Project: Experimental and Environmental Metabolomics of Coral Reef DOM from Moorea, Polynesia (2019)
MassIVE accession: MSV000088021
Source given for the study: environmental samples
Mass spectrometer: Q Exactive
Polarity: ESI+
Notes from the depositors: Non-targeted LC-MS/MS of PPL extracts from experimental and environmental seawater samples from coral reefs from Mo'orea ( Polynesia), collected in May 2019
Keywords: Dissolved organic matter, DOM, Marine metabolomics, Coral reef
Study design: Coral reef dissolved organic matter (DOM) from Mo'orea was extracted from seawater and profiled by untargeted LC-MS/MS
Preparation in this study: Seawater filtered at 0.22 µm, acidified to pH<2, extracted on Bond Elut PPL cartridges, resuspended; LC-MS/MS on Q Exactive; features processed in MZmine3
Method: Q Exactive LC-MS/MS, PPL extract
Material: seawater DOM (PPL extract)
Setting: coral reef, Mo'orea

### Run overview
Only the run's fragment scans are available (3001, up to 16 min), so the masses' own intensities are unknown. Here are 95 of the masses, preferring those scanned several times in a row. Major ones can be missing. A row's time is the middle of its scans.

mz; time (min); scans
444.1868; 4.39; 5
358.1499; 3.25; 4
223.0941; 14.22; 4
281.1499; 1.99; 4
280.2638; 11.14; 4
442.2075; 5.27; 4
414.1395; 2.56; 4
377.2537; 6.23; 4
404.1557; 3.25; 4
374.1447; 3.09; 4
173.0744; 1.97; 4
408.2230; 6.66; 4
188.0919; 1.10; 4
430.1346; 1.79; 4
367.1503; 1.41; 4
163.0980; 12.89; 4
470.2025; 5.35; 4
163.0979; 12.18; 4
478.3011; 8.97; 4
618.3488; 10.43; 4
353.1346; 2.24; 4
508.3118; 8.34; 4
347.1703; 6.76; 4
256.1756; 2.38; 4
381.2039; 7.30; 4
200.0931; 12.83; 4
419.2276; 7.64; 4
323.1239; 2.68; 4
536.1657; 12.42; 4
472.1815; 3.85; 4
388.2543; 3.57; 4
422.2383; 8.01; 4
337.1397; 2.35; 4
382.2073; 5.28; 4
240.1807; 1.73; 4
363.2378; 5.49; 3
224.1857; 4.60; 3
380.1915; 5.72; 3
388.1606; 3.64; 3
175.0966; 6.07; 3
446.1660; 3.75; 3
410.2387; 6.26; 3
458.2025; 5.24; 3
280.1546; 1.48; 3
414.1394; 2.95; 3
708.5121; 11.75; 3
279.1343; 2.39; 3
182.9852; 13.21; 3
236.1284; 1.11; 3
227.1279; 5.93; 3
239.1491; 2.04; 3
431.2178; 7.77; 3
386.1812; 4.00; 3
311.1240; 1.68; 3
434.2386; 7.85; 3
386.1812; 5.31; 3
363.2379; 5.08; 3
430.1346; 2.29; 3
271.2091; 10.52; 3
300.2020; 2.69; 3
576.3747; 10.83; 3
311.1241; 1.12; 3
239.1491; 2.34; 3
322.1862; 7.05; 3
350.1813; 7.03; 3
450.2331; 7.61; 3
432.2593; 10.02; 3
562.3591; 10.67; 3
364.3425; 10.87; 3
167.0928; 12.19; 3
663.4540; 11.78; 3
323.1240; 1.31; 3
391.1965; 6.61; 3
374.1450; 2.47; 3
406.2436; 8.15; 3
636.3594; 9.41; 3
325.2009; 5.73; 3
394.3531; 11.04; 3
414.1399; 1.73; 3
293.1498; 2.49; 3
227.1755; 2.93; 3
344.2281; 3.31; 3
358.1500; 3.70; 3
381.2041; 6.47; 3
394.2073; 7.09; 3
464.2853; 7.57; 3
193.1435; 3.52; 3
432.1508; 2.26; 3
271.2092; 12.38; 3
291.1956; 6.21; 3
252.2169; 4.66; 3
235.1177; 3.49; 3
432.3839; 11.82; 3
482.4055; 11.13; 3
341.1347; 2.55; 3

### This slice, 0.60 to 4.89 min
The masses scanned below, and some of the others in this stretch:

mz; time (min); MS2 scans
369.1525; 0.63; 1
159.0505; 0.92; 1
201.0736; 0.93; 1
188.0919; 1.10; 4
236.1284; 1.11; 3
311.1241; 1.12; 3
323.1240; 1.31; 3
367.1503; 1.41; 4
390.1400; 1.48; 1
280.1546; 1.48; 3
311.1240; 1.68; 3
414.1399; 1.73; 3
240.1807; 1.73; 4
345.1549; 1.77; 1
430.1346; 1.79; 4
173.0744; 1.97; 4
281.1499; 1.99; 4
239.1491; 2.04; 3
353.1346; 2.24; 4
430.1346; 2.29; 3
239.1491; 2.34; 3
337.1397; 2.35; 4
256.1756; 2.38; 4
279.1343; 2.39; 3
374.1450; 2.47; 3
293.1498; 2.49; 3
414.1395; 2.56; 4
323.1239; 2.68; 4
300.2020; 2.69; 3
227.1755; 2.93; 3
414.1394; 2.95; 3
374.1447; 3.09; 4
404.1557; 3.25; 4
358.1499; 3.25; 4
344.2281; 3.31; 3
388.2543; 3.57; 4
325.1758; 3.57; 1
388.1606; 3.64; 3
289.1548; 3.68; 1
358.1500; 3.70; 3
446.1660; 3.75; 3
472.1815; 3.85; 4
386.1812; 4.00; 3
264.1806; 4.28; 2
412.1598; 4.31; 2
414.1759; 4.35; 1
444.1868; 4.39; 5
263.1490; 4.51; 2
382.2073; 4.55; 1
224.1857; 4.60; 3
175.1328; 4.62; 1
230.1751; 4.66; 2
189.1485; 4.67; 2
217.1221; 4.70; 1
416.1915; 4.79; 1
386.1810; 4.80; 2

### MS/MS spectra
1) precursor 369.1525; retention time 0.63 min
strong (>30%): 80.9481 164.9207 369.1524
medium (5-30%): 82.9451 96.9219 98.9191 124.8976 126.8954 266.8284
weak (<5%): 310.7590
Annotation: Best ion formula, uncertain: C16H26NaO8+. This ion alone may not settle the call. Some main peaks are unassigned, so the spectrum may be mixed.

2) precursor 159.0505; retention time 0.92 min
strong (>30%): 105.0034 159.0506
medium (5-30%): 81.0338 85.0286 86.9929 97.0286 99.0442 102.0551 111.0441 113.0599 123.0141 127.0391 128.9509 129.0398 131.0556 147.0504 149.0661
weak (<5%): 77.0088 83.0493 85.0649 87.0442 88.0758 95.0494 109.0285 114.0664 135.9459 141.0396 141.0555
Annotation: Precursor loses CO to 131.0556.

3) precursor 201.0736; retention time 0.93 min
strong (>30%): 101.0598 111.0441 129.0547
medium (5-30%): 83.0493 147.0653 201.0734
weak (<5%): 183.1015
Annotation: Ion C7H14NaO5+, likely [M+Na]+ of C7H14O5; structure open. This scan alone may not settle the call. (p = 0.73).
Peaks:
201.0734 C7H14NaO5+ (precursor)
111.0441 C6H7O2+
101.0598 C5H9O2+
83.0493 C5H7O+

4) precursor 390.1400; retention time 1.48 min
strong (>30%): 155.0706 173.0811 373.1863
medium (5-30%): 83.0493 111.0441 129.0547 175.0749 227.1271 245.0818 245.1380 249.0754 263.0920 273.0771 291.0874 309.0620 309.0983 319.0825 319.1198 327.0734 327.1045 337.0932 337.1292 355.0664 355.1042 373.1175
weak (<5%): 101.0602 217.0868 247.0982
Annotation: Ion C16H24NO10+, likely [M+NH4]+ of C16H20O10; structure open. (p = 0.88).
Peaks:
319.0825 C16H15O7+
291.0874 C15H15O6+
263.0920 C14H15O5+
249.0754 C13H13O5+
245.1380 C12H21O5+
245.0818 C14H13O4+
227.1271 C12H19O4+
217.0868 C13H13O3+
175.0749 C11H11O2+
173.0811 C8H13O4+
155.0706 C8H11O3+
111.0441 C6H7O2+
101.0602 C5H9O2+
83.0493 C5H7O+

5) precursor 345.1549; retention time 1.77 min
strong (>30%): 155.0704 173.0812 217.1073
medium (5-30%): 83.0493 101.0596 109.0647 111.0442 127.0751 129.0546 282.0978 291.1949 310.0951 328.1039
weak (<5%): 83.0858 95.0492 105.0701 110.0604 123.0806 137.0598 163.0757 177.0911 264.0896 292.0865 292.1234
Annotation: The ion at 173.0812 would be the monomer if this is a proton-bound dimer. Candidate ion formulas, none certain: C16H25O8+ 0.61. If right, neutral C16H24O8, [M+H]+. If C16H25O8+: fragments: 217.1073 C10H17O5+, 173.0812 C8H13O4+, 155.0704 C8H11O3+, 127.0751 C7H11O2+, 123.0806 C8H11O+, 111.0442 C6H7O2+, 109.0647 C7H9O+, 101.0596 C5H9O2+, 83.0493 C5H7O+.

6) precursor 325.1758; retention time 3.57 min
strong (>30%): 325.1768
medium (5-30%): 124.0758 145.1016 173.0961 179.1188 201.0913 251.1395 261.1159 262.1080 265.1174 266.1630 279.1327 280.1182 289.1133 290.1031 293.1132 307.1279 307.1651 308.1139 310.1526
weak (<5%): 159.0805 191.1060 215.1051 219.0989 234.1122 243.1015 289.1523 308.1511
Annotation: Best ion formula, uncertain: C16H25N2O5+. (p = 0.69).
Peaks:
325.1768 C16H25N2O5+ (precursor)
310.1526 C15H22N2O5+•
307.1651 C16H23N2O4+
280.1182 C14H18NO5+
266.1630 C14H22N2O3+•
262.1080 C14H16NO4+
251.1395 C13H19N2O3+
243.1015 C15H15O3+
234.1122 C13H16NO3+
201.0913 C13H13O2+
191.1060 C12H15O2+
179.1188 C10H15N2O+
173.0961 C12H13O+
159.0805 C11H11O+
145.1016 C11H13+
124.0758 C7H10NO+

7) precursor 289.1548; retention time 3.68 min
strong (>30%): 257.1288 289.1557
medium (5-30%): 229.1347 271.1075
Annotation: Tentatively COC(=O)c1ccc(C)cc1C1=NC(C)(C(C)C)C(=O)N1 (C16H20N2O3, [M+H]+). (p = 0.60).
Peaks:
289.1557 C16H21N2O3+ (precursor)
257.1288 C15H17N2O2+
229.1347 C14H17N2O+
Structure candidates for C16H20N2O3 [M+H]+, most likely first:
COC(=O)c1ccc(C)cc1C1=NC(C)(C(C)C)C(=O)N1: 60%
Imazamethabenz methyl (meta), COC(=O)c1cc(C)ccc1C1=NC(C)(C(C)C)C(=O)N1: 16%
Rollipyrrole, C=CC1=C(C)C(=O)NC1(C=C1NC(=O)C(CC)=C1C)OC: 6%
CCC1=C(C)C(=O)NC1=Cc1[nH]c(C)c(C(=O)OC)c1C: 4%
not listed: 14%

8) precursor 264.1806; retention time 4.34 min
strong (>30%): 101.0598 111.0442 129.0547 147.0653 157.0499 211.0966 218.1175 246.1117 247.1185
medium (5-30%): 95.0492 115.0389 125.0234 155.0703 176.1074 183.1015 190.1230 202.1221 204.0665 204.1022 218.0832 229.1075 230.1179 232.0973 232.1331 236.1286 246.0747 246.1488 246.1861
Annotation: Best ion formula, uncertain: C12H26NO5+.

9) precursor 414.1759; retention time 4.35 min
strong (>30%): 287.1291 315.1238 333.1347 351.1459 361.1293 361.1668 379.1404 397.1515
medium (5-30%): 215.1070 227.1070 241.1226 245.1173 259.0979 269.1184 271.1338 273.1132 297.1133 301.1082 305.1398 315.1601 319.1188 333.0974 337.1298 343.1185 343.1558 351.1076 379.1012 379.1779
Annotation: Ion C19H28NO9+, likely [M+NH4]+ of C19H24O9; structure open.

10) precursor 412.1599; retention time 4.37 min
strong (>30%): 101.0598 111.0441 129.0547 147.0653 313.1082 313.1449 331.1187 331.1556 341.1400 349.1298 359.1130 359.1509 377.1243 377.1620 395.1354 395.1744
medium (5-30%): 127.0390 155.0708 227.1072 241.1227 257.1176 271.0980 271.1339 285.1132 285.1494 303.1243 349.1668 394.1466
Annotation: Ion C19H26NO9+, likely [M+NH4]+ of C19H22O9; structure open. (p = 0.88).
Peaks:
377.1243 C19H21O8+
359.1130 C19H19O7+
331.1187 C18H19O6+
313.1082 C18H17O5+
285.1494 C18H21O3+
285.1132 C17H17O4+
271.1339 C17H19O3+
257.1176 C16H17O3+
241.1227 C16H17O2+
227.1072 C15H15O2+
155.0708 C8H11O3+
127.0390 C6H7O3+
111.0441 C6H7O2+
101.0598 C5H9O2+

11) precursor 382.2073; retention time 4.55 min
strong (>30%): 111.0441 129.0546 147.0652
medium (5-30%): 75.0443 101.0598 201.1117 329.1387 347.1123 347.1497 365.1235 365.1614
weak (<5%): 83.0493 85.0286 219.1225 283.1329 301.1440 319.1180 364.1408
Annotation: Ion C16H32NO9+, likely [M+NH4]+ of C16H28O9; structure open. (p = 0.97).
Peaks:
219.1225 C10H19O5+
201.1117 C10H17O4+
111.0441 C6H7O2+
101.0598 C5H9O2+
83.0493 C5H7O+
75.0443 C3H7O2+

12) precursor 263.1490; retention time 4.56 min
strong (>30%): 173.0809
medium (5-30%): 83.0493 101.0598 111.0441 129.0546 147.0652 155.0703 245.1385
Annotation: Ion C12H23O6+, likely [M+H]+ of C12H22O6; structure open. (p = 0.99). Class: Fatty Acyls.
Peaks:
245.1385 C12H21O5+
173.0809 C8H13O4+
111.0441 C6H7O2+
101.0598 C5H9O2+
83.0493 C5H7O+

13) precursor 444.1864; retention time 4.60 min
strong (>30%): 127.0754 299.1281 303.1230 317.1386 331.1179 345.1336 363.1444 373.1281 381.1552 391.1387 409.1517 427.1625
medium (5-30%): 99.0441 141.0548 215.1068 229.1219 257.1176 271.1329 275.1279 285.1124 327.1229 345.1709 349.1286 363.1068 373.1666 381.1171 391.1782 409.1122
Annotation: Ion C20H30NO10+, likely [M+NH4]+ of C20H26O10; structure open. (p = 0.95).
Peaks:
391.1387 C20H23O8+
381.1552 C19H25O8+
373.1281 C20H21O7+
363.1444 C19H23O7+
363.1068 C18H19O8+
349.1286 C18H21O7+
345.1336 C19H21O6+
331.1179 C18H19O6+
327.1229 C19H19O5+
317.1386 C18H21O5+
303.1230 C17H19O5+
299.1281 C18H19O4+
285.1124 C17H17O4+
275.1279 C16H19O4+
271.1329 C17H19O3+
229.1219 C15H17O2+
215.1068 C14H15O2+
141.0548 C7H9O3+
127.0754 C7H11O2+
99.0441 C5H7O2+

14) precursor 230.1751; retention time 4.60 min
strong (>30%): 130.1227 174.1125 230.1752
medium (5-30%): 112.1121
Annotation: Likely Icaridin, CCC(C)OC(=O)N1CCCCC1CCO (C12H23NO3, [M+H]+). (p = 0.81). Class: Piperidines.
Peaks:
230.1752 C12H24NO3+ (precursor)
174.1125 C8H16NO3+
130.1227 C7H16NO+
112.1121 C7H14N+
Structure candidates for C12H23NO3 [M+H]+, most likely first:
Icaridin, CCC(C)OC(=O)N1CCCCC1CCO: 81%
not listed: 19%

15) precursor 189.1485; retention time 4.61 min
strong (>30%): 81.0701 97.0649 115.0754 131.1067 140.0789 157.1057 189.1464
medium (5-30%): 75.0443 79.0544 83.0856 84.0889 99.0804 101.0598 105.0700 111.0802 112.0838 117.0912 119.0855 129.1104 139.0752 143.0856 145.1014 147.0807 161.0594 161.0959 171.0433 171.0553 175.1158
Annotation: Low-mass fragments fit 131.1067 C7H15O2+, 117.0912 C6H13O2+, 115.0754 C6H11O2+, 101.0598 C5H9O2+, 99.0804 C6H11O+, 83.0856 C6H11+, 75.0443 C3H7O2+. Candidate ion formulas, none certain: C10H21O3+ 0.41.

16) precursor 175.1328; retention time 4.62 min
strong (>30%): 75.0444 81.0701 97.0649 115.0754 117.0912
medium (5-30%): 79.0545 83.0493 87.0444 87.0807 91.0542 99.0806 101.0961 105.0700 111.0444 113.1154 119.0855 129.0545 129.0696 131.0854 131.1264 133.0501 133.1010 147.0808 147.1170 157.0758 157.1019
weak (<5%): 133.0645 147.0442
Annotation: Ion C9H19O3+, likely [M+H]+ of C9H18O3; structure open. (p = 0.86).
Peaks:
117.0912 C6H13O2+
115.0754 C6H11O2+
105.0700 C8H9+
101.0961 C6H13O+
99.0806 C6H11O+
97.0649 C6H9O+
91.0542 C7H7+
87.0807 C5H11O+
87.0444 C4H7O2+
83.0493 C5H7O+
81.0701 C6H9+
79.0545 C6H7+
75.0444 C3H7O2+

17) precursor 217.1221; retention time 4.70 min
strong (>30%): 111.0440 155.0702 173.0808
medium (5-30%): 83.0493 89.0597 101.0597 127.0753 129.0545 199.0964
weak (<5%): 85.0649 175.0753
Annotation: Best ion formula, uncertain: C14H17O2+. This scan alone may not settle the call. Some main peaks are unassigned, so the spectrum may be mixed.

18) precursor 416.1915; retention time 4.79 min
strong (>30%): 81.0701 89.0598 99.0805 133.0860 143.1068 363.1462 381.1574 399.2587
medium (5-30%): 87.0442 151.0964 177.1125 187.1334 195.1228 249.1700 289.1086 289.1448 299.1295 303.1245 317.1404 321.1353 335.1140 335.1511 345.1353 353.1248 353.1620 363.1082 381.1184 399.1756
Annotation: Ion C19H30NO9+, likely [M+NH4]+ of C19H26O9; structure open. (p = 0.91).
Peaks:
249.1700 C12H25O5+
195.1228 C8H19O5+
187.1334 C10H19O3+
177.1125 C8H17O4+
151.0964 C6H15O4+
143.1068 C8H15O2+
133.0860 C6H13O3+
99.0805 C6H11O+
89.0598 C4H9O2+
87.0442 C4H7O2+
81.0701 C6H9+

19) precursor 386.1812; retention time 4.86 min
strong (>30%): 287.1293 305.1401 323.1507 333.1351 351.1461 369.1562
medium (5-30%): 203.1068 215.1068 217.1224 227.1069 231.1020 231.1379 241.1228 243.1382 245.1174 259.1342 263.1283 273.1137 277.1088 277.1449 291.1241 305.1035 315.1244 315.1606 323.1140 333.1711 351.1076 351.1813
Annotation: Ion C18H28NO8+, likely [M+NH4]+ of C18H24O8; structure open.

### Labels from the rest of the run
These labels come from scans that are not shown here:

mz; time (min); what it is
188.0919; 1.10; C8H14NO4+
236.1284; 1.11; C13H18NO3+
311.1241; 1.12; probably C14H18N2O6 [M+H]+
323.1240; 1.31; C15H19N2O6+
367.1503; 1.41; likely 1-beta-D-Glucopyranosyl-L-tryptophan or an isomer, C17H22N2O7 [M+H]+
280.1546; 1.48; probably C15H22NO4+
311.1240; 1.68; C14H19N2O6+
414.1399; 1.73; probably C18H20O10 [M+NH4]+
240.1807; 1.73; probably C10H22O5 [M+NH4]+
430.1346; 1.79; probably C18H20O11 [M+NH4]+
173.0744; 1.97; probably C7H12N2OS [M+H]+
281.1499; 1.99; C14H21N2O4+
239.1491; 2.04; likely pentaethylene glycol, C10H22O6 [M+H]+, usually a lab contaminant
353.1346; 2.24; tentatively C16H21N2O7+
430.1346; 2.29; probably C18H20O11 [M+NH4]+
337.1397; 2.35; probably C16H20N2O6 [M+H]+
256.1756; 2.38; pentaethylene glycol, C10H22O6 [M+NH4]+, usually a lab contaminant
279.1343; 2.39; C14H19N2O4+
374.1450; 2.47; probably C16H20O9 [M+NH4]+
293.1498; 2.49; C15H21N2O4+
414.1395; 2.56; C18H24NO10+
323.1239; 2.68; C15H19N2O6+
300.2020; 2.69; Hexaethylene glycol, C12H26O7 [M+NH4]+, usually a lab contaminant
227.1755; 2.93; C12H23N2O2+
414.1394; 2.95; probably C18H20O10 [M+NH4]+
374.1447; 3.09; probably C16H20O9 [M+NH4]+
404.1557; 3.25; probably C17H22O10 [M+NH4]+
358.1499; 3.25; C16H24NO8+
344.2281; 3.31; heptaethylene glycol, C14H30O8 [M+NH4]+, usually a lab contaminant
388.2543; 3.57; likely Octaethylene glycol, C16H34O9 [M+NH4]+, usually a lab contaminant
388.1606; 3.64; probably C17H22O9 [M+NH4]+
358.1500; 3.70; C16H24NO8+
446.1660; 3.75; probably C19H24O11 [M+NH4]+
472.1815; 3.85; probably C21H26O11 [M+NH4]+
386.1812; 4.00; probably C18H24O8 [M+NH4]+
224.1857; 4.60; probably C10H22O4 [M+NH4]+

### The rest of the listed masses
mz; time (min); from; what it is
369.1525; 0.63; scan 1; tentatively C16H26NaO8+ (the spectrum may be mixed)
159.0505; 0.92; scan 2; unlabelled
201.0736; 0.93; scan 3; probably C7H14O5 [M+Na]+
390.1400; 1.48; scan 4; probably C16H20O10 [M+NH4]+
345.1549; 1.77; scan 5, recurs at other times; unlabelled (perhaps background, or a peak's tail)
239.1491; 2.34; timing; probably [M+H]+ of the molecule that gives 256.1756 (pentaethylene glycol), usually a lab contaminant
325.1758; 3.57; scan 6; tentatively C16H25N2O5+
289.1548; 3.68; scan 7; tentatively COC(=O)c1ccc(C)cc1C1=NC(C)(C(C)C)C(=O)N1, C16H20N2O3 [M+H]+
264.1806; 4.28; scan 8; tentatively C12H26NO5+
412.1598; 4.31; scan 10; probably C19H22O9 [M+NH4]+
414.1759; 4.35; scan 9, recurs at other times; probably C19H24O9 [M+NH4]+ (perhaps background, or a peak's tail)
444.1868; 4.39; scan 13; probably C20H26O10 [M+NH4]+
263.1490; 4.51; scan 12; probably C12H22O6 [M+H]+
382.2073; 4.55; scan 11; probably C16H28O9 [M+NH4]+
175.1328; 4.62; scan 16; probably C9H18O3 [M+H]+
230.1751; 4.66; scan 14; likely Icaridin, C12H23NO3 [M+H]+
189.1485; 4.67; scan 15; unlabelled
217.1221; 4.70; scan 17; tentatively C14H17O2+ (the spectrum may be mixed)
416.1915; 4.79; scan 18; probably C19H26O9 [M+NH4]+
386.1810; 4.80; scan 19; probably C18H24O8 [M+NH4]+

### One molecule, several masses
- At 2.38 min, 2 masses probably come from one molecule, pentaethylene glycol (C10H22O6), usually a lab contaminant: 256.1756 [M+NH4]+ and 239.1491 [M+H]+.